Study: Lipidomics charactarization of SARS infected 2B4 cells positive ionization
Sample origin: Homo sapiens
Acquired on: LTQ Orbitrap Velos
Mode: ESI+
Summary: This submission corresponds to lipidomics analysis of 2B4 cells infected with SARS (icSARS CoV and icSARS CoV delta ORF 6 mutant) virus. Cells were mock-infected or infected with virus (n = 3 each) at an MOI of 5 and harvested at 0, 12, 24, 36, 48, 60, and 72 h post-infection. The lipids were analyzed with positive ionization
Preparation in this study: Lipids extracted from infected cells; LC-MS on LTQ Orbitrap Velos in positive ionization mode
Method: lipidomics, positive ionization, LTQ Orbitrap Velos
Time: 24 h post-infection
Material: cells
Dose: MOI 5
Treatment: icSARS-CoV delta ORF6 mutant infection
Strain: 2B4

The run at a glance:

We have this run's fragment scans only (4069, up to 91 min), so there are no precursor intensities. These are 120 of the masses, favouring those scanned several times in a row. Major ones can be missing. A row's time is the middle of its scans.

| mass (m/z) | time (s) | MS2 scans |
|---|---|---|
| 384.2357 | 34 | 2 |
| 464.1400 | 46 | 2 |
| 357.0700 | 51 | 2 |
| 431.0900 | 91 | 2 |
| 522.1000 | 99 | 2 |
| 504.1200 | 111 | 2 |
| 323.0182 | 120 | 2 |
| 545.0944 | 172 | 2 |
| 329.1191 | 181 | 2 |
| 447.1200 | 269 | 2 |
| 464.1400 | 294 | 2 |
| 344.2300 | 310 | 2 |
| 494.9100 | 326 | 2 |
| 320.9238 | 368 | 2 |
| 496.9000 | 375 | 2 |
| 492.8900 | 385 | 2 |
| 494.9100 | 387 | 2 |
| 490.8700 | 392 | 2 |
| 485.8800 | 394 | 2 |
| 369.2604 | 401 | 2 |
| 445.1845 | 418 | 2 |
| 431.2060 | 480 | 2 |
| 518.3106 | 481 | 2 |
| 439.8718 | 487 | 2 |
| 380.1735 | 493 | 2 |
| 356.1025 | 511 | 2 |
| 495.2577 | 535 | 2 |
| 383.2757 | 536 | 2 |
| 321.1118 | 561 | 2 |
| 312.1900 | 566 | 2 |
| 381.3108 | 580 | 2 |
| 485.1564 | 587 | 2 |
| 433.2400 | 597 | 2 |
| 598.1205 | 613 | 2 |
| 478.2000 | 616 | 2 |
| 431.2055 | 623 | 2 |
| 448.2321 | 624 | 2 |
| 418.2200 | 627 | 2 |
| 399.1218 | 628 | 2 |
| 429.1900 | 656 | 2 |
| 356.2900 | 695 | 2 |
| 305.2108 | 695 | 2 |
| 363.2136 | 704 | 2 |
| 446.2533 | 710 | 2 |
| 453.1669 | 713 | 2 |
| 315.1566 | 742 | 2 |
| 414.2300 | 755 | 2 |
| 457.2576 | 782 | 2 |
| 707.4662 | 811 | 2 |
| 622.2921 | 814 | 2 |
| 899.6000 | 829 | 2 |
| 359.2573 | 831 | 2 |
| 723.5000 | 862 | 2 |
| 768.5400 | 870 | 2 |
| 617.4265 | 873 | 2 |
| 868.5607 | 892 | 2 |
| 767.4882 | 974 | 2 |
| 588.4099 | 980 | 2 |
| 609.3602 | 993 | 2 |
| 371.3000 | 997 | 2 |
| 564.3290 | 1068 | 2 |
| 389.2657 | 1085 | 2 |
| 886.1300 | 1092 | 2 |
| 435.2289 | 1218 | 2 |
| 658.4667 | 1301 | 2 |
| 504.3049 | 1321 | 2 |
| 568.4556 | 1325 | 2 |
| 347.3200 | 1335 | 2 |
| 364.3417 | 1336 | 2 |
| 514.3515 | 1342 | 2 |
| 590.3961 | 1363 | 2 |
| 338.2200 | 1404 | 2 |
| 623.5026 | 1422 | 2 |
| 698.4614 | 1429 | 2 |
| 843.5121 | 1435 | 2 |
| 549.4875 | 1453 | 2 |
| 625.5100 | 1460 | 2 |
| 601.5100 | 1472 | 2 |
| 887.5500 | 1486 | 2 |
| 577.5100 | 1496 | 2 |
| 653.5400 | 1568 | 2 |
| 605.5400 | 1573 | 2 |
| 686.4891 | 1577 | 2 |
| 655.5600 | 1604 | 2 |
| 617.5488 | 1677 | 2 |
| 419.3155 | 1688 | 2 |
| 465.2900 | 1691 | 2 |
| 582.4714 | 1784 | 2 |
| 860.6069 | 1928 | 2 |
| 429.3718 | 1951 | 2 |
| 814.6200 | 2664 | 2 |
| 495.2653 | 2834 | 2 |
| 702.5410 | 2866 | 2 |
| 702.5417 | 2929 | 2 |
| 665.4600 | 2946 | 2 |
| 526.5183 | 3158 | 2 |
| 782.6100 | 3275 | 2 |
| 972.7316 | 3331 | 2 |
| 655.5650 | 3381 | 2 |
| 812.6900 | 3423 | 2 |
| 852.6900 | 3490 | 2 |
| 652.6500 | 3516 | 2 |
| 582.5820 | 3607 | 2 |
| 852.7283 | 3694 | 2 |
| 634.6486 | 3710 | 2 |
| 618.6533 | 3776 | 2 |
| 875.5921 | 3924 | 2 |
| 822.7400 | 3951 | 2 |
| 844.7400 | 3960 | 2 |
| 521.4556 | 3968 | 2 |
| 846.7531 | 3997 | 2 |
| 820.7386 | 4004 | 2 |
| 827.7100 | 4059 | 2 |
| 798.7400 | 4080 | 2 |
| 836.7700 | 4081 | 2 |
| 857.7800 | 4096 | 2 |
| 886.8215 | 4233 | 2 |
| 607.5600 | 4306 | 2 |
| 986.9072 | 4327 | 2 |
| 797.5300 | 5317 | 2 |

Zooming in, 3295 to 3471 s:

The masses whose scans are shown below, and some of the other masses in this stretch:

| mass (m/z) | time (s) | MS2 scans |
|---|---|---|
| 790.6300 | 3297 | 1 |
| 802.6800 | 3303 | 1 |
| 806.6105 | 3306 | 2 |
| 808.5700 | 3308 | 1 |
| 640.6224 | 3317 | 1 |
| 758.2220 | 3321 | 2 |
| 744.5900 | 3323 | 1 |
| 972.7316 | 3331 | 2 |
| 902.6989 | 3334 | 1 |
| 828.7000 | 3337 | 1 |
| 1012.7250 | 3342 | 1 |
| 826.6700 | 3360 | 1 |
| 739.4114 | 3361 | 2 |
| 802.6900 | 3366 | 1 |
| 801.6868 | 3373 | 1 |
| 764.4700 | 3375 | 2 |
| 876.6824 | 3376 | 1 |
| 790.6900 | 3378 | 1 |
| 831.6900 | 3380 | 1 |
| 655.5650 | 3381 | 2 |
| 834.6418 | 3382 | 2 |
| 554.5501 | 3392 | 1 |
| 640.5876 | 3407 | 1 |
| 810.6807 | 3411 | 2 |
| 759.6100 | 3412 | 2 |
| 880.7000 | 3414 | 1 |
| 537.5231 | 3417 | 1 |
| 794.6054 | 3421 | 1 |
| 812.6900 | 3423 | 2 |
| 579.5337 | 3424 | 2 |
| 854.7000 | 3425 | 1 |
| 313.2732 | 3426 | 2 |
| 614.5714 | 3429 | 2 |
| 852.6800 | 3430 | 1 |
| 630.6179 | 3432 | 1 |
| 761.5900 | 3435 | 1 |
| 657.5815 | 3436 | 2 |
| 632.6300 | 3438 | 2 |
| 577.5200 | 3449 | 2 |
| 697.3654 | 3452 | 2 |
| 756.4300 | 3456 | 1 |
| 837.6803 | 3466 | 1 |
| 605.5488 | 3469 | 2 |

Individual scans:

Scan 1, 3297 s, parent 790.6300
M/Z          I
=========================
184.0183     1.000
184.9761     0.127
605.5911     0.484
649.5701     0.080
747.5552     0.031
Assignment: Composition C44H89NO8P+; not identified further. Much of the strong signal is not assigned to this ion.

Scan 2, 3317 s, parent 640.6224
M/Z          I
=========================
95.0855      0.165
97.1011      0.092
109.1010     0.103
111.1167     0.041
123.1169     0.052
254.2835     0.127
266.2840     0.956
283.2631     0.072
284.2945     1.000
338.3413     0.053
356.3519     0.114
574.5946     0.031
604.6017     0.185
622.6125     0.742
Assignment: C40H81NO4, seen as [M+H]+: Cer 40:0;O3. Only the total of carbons and double bonds is known. Compound class: ceramide.
Fragment ions:
- 622.6125 C40H80NO3+
- 604.6017 C40H78NO2+
- 356.3519 C22H46NO2+
- 338.3413 C22H44NO+
- 284.2945 C18H38NO+
- 266.2840 C18H36N+
- 254.2835 C17H36N+
- 123.1169 C9H15+
- 111.1167 C8H15+
- 109.1010 C8H13+
- 97.1011 C7H13+
- 95.0855 C7H11+

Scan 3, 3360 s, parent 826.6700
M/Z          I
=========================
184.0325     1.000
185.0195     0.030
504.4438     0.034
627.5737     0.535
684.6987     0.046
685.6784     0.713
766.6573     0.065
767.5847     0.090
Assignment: Tentative composition C48H93NO7P+. Confidence 0.52.
Fragment ions:
- 684.6987 C47H90NO+
- 627.5737 C45H73N+•

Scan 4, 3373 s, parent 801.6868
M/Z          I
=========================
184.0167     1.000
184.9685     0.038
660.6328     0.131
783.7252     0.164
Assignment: Tentative composition C46H94N2O6P+. A better scan would help confirm this.

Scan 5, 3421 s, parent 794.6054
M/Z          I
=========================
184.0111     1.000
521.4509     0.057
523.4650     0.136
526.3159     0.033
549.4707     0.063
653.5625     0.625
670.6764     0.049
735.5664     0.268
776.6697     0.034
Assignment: Tentative composition C46H85NO7P+. Confidence 0.80. Class: Glycerophospholipids. A better scan would help confirm this.
Fragment ions:
- 735.5664 C44H80O6P+
- 653.5625 C40H78O4P+

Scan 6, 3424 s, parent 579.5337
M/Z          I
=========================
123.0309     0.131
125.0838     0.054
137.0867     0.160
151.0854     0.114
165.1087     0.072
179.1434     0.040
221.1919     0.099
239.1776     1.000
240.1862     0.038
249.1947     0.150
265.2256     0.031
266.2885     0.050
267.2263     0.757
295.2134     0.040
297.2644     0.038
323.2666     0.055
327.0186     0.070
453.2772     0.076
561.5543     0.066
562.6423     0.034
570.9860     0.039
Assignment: Composition C37H71O4+; not identified further. A better scan would help confirm this.

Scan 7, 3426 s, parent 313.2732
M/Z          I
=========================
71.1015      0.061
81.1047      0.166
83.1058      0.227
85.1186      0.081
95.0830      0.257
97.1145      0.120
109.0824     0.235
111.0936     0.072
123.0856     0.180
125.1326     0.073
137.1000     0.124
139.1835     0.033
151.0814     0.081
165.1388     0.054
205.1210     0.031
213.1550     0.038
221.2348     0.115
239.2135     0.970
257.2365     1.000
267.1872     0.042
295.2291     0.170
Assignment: Composition C19H37O3+; not identified further. A better scan would help confirm this. Much of the strong signal is not assigned to this ion.

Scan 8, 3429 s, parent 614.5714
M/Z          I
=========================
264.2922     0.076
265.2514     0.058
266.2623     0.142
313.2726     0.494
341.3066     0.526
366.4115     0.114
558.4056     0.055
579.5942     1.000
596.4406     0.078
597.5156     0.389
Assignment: Tentative composition C37H76NO5+. A better scan would help confirm this.

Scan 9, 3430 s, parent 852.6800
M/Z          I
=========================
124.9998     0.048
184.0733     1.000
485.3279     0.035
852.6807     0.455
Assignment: Lipid: PC O-42:4 (C50H94NO7P, [M+H]+).
Fragment ions:
- 852.6807 precursor
- 184.0733 C5H15NO4P+
- 124.9998 C2H6O4P+

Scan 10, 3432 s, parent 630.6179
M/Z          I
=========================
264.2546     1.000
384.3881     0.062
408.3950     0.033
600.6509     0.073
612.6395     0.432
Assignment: Tentative composition C42H80NO2+. A better scan would help confirm this. Much of the strong signal is not assigned to this ion.

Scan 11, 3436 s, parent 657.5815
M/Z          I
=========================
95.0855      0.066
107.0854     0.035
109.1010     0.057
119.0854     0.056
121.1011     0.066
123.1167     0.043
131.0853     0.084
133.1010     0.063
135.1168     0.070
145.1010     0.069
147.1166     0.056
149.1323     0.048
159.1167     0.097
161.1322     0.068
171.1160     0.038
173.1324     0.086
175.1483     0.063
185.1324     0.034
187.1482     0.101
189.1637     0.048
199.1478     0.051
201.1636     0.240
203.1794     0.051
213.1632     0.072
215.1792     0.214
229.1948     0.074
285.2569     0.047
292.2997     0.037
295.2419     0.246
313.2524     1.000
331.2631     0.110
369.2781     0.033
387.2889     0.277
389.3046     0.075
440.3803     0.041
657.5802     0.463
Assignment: Composition C43H77O4+; not identified further. Confidence 1.00. Class: Glycerolipids.
Fragment ions:
- 657.5802 precursor
- 389.3046 C25H41O3+
- 387.2889 C25H39O3+
- 331.2631 C22H35O2+
- 313.2524 C22H33O+
- 295.2419 C22H31+
- 285.2569 C21H33+
- 229.1948 C17H25+
- 215.1792 C16H23+
- 213.1632 C16H21+
- 203.1794 C15H23+
- 201.1636 C15H21+
- 199.1478 C15H19+
- 189.1637 C14H21+
- 187.1482 C14H19+
- 175.1483 C13H19+
- 173.1324 C13H17+
- 161.1322 C12H17+
- 159.1167 C12H15+
- 149.1323 C11H17+
- 147.1166 C11H15+
- 145.1010 C11H13+
- 135.1168 C10H15+
- 133.1010 C10H13+
- 131.0853 C10H11+
- 123.1167 C9H15+
- 121.1011 C9H13+
- 119.0854 C9H11+
- 109.1010 C8H13+
- 95.0855 C7H11+

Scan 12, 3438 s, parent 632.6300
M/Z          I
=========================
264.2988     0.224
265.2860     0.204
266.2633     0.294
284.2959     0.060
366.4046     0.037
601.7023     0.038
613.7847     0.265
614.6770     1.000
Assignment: Tentative composition C42H82NO2+. A better scan would help confirm this. Much of the strong signal is not assigned to this ion.

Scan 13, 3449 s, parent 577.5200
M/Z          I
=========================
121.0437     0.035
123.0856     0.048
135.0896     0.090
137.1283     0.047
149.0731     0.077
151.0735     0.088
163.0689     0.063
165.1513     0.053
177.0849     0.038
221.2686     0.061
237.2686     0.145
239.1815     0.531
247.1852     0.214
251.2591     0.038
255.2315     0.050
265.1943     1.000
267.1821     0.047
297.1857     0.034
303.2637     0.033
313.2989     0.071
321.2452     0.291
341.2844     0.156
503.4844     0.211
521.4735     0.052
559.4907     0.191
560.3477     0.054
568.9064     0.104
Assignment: Composition C37H69O4+; not identified further. A better scan would help confirm this.

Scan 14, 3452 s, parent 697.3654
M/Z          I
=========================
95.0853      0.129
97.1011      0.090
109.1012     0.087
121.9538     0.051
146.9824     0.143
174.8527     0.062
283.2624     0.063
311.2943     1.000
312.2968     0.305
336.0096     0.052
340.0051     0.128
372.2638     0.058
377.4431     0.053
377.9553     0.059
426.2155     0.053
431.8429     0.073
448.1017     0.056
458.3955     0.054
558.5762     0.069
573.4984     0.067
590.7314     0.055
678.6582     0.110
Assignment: Small ions: 109.1012 C8H13+, 97.1011 C7H13+, 95.0853 C7H11+.

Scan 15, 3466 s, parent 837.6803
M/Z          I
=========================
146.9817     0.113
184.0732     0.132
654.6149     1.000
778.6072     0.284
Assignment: Likely the lipid SM 42:1;O2 (C47H95N2O6P, [M+Na]+). Confidence 0.81.
Fragment ions:
- 778.6072 C44H86NNaO6P+
- 654.6149 C42H81NNaO2+
- 146.9817 C2H5NaO4P+

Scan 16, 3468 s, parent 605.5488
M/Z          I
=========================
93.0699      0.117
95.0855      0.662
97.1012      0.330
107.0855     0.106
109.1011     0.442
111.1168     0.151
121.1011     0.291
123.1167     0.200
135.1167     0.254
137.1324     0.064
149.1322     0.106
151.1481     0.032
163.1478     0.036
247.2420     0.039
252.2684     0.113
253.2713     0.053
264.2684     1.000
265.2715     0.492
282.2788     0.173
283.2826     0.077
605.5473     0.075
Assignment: Tentative composition C39H73O4+. Confidence 0.89. Class: Glycerolipids. A better scan would help confirm this.
Fragment ions:
- 605.5473 precursor
- 149.1322 C11H17+
- 137.1324 C10H17+
- 135.1167 C10H15+
- 123.1167 C9H15+
- 121.1011 C9H13+
- 111.1168 C8H15+
- 109.1011 C8H13+
- 107.0855 C8H11+
- 97.1012 C7H13+
- 95.0855 C7H11+
- 93.0699 C7H9+

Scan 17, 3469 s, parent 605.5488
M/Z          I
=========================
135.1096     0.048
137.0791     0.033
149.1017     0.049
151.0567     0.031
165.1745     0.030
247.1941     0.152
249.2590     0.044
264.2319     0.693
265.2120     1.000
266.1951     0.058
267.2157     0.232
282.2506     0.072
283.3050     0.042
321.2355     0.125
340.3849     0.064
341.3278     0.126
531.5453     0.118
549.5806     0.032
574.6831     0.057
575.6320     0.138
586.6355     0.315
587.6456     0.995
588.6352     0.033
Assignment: Composition C39H73O4+; not identified further. A better scan would help confirm this. Much of the strong signal is not assigned to this ion.

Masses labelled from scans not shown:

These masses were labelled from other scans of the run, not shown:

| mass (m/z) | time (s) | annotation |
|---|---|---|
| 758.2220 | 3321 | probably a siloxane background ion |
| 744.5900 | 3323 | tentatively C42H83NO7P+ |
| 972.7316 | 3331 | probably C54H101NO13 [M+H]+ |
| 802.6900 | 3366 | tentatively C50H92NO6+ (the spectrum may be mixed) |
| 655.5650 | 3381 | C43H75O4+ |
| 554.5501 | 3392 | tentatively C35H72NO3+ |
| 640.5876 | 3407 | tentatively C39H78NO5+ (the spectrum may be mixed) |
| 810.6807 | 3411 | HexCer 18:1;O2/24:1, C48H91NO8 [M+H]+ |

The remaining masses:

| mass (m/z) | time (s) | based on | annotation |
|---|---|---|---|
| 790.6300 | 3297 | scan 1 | probably C44H89NO8P+ (the spectrum may be mixed) |
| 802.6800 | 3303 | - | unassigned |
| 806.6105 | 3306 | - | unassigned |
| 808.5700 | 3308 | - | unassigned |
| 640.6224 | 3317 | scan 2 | putatively Cer 40:0;O3, C40H81NO4 [M+H]+ |
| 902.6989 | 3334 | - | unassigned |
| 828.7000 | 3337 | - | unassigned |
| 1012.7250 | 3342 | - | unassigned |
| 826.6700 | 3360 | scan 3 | tentatively C48H93NO7P+ |
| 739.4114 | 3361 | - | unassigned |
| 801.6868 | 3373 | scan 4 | tentatively C46H94N2O6P+ |
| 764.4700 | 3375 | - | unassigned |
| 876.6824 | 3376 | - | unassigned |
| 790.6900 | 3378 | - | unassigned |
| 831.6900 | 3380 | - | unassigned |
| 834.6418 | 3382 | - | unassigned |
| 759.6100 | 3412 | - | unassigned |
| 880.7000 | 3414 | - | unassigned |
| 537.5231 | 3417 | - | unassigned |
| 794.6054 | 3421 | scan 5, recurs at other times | tentatively C46H85NO7P+ (perhaps background, or a peak's tail) |
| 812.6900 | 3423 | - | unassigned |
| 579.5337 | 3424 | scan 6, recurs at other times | probably C37H71O4+ (perhaps background, or a peak's tail) |
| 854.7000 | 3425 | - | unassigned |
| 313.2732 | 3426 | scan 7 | probably C19H37O3+ (the spectrum may be mixed) |
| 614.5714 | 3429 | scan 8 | tentatively C37H76NO5+ |
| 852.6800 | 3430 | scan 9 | PC O-42:4, C50H94NO7P [M+H]+ |
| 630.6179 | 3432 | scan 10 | tentatively C42H80NO2+ (the spectrum may be mixed) |
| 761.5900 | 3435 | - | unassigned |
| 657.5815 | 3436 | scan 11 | C43H77O4+ |
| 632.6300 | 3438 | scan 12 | tentatively C42H82NO2+ (the spectrum may be mixed) |
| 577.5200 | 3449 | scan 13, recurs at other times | probably C37H69O4+ (perhaps background, or a peak's tail) |
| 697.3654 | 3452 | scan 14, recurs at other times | unassigned (perhaps background, or a peak's tail) |
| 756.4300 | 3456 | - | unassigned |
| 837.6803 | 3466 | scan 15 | likely SM 42:1;O2, C47H95N2O6P [M+Na]+ |
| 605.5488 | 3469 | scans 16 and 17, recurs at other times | tentatively C39H73O4+ (perhaps background, or a peak's tail) |